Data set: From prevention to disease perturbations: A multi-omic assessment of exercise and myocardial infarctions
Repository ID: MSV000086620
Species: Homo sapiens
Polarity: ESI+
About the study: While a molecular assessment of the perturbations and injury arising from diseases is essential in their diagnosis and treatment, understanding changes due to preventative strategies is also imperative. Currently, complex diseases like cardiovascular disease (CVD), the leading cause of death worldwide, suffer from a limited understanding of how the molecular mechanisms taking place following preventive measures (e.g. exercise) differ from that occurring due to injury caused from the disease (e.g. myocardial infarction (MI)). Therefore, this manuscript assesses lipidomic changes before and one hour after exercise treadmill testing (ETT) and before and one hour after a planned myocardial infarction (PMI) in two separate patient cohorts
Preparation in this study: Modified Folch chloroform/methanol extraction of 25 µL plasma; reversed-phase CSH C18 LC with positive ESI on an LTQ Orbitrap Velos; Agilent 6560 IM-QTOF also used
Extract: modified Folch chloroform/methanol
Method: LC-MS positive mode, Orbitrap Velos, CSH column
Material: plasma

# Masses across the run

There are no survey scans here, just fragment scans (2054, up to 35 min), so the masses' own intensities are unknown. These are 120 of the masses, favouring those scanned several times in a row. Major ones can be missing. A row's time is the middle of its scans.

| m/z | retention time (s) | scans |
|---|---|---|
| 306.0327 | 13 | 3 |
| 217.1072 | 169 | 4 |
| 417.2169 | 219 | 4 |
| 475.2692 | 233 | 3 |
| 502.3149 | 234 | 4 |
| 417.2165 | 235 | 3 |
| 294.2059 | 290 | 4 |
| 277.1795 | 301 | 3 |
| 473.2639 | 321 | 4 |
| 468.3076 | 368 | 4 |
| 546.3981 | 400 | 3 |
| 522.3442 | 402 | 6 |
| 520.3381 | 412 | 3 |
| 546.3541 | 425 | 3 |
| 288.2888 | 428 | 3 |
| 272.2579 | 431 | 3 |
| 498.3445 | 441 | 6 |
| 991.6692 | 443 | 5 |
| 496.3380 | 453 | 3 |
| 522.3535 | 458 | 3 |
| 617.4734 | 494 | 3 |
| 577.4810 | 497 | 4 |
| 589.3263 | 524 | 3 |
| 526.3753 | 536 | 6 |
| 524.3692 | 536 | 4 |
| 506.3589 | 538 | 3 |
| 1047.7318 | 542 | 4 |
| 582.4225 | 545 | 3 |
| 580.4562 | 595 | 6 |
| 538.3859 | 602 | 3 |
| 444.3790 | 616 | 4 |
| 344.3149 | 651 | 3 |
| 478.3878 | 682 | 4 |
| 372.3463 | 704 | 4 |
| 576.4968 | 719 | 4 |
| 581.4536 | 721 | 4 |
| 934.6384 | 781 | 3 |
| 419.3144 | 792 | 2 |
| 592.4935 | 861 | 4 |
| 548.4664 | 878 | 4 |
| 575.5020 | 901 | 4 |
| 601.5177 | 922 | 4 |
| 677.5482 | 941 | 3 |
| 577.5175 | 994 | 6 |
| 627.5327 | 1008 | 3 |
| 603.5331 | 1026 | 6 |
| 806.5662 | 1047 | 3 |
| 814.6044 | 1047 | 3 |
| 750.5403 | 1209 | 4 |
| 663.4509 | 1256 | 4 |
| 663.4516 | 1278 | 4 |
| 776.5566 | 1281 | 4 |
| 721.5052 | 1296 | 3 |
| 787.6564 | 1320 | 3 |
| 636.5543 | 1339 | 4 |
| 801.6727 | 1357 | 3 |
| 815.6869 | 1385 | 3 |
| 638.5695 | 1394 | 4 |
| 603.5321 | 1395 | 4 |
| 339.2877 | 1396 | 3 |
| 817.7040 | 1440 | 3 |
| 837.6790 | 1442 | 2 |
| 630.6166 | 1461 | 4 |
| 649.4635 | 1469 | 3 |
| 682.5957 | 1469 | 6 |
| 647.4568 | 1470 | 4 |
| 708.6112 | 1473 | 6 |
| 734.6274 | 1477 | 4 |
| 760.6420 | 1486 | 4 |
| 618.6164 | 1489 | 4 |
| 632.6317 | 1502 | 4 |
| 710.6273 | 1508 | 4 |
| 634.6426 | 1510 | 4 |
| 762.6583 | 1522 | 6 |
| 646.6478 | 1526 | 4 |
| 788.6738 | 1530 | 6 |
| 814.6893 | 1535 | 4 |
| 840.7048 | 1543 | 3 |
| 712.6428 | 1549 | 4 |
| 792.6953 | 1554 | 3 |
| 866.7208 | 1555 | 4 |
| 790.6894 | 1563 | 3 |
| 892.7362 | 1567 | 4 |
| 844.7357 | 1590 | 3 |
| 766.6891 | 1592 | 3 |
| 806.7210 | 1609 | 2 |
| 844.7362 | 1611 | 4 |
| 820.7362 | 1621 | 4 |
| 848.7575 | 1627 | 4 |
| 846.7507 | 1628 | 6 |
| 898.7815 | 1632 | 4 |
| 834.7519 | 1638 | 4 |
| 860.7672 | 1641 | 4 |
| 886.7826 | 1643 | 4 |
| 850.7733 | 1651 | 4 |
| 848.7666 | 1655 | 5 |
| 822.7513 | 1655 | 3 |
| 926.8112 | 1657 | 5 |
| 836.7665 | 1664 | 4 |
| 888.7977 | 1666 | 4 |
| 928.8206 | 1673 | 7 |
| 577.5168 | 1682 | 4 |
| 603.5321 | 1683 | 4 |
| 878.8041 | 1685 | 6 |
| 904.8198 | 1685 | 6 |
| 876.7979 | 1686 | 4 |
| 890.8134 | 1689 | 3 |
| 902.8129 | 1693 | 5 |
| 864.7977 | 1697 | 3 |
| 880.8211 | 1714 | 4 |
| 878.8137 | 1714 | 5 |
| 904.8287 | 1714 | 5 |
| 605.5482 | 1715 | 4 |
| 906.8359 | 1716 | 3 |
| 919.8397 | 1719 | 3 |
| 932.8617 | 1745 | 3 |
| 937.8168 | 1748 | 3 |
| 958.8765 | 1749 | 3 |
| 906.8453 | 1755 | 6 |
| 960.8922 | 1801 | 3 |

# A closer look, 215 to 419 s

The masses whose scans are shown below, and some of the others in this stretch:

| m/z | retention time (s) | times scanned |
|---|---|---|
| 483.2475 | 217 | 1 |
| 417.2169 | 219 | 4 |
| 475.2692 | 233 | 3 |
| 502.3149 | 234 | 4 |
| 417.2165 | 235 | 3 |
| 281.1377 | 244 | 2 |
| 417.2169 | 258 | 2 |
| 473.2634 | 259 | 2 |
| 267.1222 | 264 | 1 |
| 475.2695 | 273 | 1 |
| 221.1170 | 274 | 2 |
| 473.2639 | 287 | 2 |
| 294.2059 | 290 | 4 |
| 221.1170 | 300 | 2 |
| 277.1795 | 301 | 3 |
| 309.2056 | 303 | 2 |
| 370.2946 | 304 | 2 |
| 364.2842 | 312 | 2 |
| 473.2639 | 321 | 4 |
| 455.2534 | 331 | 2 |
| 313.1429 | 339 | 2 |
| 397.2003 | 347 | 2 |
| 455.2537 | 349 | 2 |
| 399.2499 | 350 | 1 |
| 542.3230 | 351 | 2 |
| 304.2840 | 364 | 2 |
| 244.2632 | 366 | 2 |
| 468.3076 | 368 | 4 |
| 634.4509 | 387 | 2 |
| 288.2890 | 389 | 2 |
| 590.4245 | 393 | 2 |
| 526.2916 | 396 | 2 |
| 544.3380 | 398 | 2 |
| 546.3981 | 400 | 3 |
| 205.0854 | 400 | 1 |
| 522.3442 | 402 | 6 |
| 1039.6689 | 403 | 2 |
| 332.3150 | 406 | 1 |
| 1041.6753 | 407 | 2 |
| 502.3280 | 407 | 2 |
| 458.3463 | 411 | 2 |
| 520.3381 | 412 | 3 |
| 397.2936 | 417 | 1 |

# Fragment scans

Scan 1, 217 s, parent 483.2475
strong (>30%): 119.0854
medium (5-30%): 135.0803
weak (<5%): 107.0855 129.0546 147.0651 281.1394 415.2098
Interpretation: Fragments with one fitting formula: 135.0803 C9H11O+, 119.0854 C9H11+. Formula candidates: C25H40O7P+ 0.10.

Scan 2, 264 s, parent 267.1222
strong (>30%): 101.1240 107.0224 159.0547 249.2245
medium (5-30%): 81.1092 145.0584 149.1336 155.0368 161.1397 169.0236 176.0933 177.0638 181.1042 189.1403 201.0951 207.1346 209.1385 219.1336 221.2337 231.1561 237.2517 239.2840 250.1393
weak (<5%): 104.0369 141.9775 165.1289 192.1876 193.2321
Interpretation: Fragments with one fitting formula: 161.1397 C6H17N4O+.

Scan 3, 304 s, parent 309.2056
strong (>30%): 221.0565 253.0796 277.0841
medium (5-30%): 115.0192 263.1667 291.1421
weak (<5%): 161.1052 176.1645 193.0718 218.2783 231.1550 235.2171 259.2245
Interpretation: The ion is C18H29O4+. A better scan would help confirm this. Much of the strong signal is not assigned to this ion.

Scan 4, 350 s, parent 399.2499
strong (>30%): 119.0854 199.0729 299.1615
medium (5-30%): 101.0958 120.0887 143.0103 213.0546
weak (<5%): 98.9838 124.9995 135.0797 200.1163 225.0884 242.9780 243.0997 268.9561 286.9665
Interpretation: [M+H]+ of C18H39O7P, probably Tri(butoxyethyl)phosphate, CCCCOCCOP(=O)(OCCOCCCC)OCCOCCCC. Estimated probability 0.87.
Peaks:
  299.1615 C12H28O6P+
  243.0997 C8H20O6P+
  199.0729 C6H16O5P+
  143.0103 C2H8O5P+
  119.0854 C9H11+
  101.0958 C6H13O+
Chance of each structure for C18H39O7P [M+H]+:
  Tri(butoxyethyl)phosphate, CCCCOCCOP(=O)(OCCOCCCC)OCCOCCCC: 87%
  not listed: 13%

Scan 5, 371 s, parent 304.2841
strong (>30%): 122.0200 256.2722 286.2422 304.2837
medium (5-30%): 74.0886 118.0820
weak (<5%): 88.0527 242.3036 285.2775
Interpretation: Ion formula probably C17H38NO3+. A better scan would help confirm this. Much of the strong signal is not assigned to this ion.

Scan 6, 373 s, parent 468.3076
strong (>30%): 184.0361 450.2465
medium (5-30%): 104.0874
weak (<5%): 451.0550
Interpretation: Ion formula probably C22H47NO7P+. Much of the strong signal is not assigned to this ion.

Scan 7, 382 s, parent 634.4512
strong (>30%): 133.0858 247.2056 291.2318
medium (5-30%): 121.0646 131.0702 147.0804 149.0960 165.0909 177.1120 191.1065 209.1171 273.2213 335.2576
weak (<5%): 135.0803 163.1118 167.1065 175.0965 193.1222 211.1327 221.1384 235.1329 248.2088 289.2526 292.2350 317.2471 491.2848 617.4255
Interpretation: [M+NH4]+ of C33H60O10; best candidate, uncertain: Nonoxynol-9, CCCCCCCCCc1ccc(OCCOCCOCCOCCOCCOCCOCCOCCOCCO)cc1. Estimated probability 0.53. Class: Phenol ethers.
Peaks:
  335.2576 C21H35O3+
  291.2318 C19H31O2+
  273.2213 C19H29O+
  247.2056 C17H27O+
  221.1384 C10H21O5+
  209.1171 C12H17O3+
  191.1065 C12H15O2+
  177.1120 C8H17O4+
  165.0909 C10H13O2+
  163.1118 C11H15O+
  149.0960 C10H13O+
  147.0804 C10H11O+
  133.0858 C6H13O3+
  131.0702 C6H11O3+
  121.0646 C8H9O+
Chance of each structure for C33H60O10 [M+NH4]+:
  Nonoxynol-9, CCCCCCCCCc1ccc(OCCOCCOCCOCCOCCOCCOCCOCCOCCO)cc1: 53%
  CCC(C)CCC(CC)c1ccc(OCCOCCOCCOCCOCCOCCOCCOCCOCCO)cc1: 7%
  CCC(C)CC(C)(CC)c1ccc(OCCOCCOCCOCCOCCOCCOCCOCCOCCO)cc1: 6%
  CCCCCCC(C)(C)c1ccc(OCCOCCOCCOCCOCCOCCOCCOCCOCCO)cc1: 5%
  not listed: 29%

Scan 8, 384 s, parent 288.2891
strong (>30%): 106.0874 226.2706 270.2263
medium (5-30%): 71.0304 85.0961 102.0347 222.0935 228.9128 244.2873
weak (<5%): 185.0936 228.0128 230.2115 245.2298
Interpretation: Ion formula probably C17H38NO2+.

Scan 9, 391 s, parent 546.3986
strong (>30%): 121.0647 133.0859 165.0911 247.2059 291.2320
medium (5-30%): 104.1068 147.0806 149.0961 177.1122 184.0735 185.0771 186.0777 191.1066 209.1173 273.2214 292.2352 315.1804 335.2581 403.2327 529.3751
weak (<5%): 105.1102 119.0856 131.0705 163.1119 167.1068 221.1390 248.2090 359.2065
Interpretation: Tentatively CCCCCCCCCc1ccc(OCCOCCOCCOCCOCCOCCOCCO)cc1 or a related isomer (C29H52O8, [M+NH4]+). Estimated probability 0.51.
Peaks:
  529.3751 C29H53O8+ (NH3 lost)
  403.2327 C20H35O8+
  359.2065 C18H31O7+
  315.1804 C16H27O6+
  291.2320 C19H31O2+
  273.2214 C19H29O+
  247.2059 C17H27O+
  209.1173 C12H17O3+
  191.1066 C12H15O2+
  165.0911 C10H13O2+
  163.1119 C11H15O+
  149.0961 C10H13O+
  147.0806 C10H11O+
  121.0647 C8H9O+
  119.0856 C9H11+
Chance of each structure for C29H52O8 [M+NH4]+:
  CCCCCCCCCc1ccc(OCCOCCOCCOCCOCCOCCOCCO)cc1: 21%
  CCCCCCC(C)(C)c1ccc(OCCOCCOCCOCCOCCOCCOCCO)cc1: 17%
  not listed: 62%

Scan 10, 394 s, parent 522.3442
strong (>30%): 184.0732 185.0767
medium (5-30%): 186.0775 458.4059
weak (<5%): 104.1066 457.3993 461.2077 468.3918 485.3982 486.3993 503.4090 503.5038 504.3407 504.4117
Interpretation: A weak lead: LPC 18:2, C26H50NO7P, [M+H]+. What was isolated is the M+2 isotope of that ion. Estimated probability 0.64.

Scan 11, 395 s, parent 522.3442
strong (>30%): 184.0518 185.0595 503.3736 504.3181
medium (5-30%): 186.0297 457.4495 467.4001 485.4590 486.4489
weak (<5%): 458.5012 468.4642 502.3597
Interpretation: A weak lead: LPC 18:2, C26H50NO7P, [M+H]+. What was isolated is the M+2 isotope of that ion. Estimated probability 0.59.

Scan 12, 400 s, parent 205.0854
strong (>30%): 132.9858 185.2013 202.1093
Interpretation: Ion formula probably C12H13O3+.

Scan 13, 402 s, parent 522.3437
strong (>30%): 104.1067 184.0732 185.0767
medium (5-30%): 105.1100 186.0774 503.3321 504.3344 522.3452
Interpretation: Ion formula probably C26H51NO7P+. What was isolated is the M+2 isotope of that ion. Estimated probability 0.51.

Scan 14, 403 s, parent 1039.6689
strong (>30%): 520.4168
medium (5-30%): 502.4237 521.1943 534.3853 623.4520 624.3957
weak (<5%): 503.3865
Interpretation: Ion formula probably C52H101N2O14P2+. A better scan would help confirm this. Much of the strong signal is not assigned to this ion.

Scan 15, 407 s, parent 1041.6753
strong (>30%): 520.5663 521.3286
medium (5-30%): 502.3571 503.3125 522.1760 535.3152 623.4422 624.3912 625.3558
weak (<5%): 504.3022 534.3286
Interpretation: Ion formula probably C52H101N2O14P2+. What was isolated is the M+2 isotope of that ion.

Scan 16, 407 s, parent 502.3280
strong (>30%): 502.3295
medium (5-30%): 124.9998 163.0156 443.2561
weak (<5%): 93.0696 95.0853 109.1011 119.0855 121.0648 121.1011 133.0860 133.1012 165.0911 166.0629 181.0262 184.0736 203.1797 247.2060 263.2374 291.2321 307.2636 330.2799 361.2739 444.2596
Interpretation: Ion formula probably C26H49NO6P+. Estimated probability 0.88.
Peaks:
  502.3295 C26H49NO6P+ (precursor)
  443.2561 C23H40O6P+ (C3H9N lost)
  361.2739 C23H37O3+
  330.2799 C22H36NO+
  291.2321 C19H31O2+
  263.2374 C18H31O+
  247.2060 C17H27O+
  184.0736 C5H15NO4P+
  181.0262 C5H10O5P+
  166.0629 C5H13NO3P+
  165.0911 C10H13O2+
  163.0156 C5H8O4P+
  124.9998 C2H6O4P+
  121.0648 C8H9O+
  95.0853 C7H11+

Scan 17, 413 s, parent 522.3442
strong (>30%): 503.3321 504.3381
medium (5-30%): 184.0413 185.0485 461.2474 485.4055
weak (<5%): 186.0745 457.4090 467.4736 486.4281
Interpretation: Ion formula probably C26H51NO7P+. What was isolated is the M+2 isotope of that ion.

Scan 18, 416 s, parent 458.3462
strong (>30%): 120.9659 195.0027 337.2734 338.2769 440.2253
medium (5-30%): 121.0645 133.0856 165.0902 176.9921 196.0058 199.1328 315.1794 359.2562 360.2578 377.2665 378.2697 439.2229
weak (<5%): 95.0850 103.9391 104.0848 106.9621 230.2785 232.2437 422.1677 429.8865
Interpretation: The ion is C25H48NO6+. A better scan would help confirm this.

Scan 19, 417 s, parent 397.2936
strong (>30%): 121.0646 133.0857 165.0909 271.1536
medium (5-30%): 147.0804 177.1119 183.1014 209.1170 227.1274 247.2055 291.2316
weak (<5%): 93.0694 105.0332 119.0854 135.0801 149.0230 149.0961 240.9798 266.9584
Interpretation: Tentatively nonoxynol 4, CCCCCCCCCc1ccc(OCCOCCOCCOCCO)cc1 or a related isomer (C23H40O5, [M+H]+). Estimated probability 0.50.
Peaks:
  291.2316 C19H31O2+
  271.1536 C14H23O5+
  247.2055 C17H27O+
  227.1274 C12H19O4+
  209.1170 C12H17O3+
  183.1014 C10H15O3+
  165.0909 C10H13O2+
  147.0804 C10H11O+
  121.0646 C8H9O+
  93.0694 C7H9+
Chance of each structure for C23H40O5 [M+H]+:
  nonoxynol 4, CCCCCCCCCc1ccc(OCCOCCOCCOCCO)cc1: 8%
  CCCCCCC(C)(C)c1ccc(OCCOCCOCCOCCO)cc1: 6%
  not listed: 86%

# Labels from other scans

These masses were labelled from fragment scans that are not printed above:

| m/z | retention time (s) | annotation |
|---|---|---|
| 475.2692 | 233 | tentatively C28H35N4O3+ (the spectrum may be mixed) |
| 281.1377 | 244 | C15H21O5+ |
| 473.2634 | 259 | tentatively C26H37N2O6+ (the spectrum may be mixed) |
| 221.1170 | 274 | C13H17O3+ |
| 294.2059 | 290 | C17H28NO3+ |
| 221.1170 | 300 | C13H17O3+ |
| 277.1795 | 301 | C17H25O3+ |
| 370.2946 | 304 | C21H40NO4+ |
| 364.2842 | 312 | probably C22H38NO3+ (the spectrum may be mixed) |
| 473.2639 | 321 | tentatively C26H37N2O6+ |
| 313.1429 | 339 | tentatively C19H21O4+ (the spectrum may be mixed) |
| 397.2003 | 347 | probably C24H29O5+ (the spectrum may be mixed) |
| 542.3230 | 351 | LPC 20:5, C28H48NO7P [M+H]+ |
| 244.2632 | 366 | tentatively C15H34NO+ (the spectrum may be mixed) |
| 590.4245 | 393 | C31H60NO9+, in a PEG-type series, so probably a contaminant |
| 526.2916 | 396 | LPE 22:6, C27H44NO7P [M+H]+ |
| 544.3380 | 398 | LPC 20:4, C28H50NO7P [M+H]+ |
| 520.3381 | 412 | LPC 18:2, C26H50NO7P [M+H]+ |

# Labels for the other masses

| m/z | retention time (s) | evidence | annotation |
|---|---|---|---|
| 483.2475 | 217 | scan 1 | unknown |
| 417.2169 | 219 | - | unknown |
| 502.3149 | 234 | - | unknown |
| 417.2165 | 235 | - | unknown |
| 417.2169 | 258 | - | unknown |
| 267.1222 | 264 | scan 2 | unknown |
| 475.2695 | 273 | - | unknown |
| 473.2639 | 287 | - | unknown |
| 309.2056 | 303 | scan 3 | probably C18H29O4+ (the spectrum may be mixed) |
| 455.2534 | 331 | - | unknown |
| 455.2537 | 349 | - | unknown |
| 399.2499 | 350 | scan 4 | likely Tri(butoxyethyl)phosphate, C18H39O7P [M+H]+, usually a lab contaminant |
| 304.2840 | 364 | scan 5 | tentatively C17H38NO3+ (the spectrum may be mixed) |
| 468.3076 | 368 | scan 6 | tentatively C22H47NO7P+ (the spectrum may be mixed) |
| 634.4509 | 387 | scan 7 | tentatively Nonoxynol-9, C33H60O10 [M+NH4]+, usually a lab contaminant |
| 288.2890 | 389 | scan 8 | tentatively C17H38NO2+ |
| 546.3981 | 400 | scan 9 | tentatively CCCCCCCCCc1ccc(OCCOCCOCCOCCOCCOCCOCCO)cc1 or an isomer, C29H52O8 [M+NH4]+, usually a lab contaminant |
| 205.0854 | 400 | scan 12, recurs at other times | tentatively C12H13O3+ (perhaps background, or a peak's tail) |
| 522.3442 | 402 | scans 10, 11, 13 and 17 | perhaps an isotope peak of C26H51NO7P+ |
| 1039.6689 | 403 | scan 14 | tentatively C52H101N2O14P2+ (the spectrum may be mixed) |
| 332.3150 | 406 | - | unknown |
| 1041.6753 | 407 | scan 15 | perhaps an isotope peak of C52H101N2O14P2+ |
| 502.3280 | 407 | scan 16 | tentatively C26H49NO6P+ |
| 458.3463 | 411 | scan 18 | probably C25H48NO6+, in a PEG-type series, so probably a contaminant |
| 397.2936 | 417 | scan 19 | tentatively nonoxynol 4 or an isomer, C23H40O5 [M+H]+, usually a lab contaminant |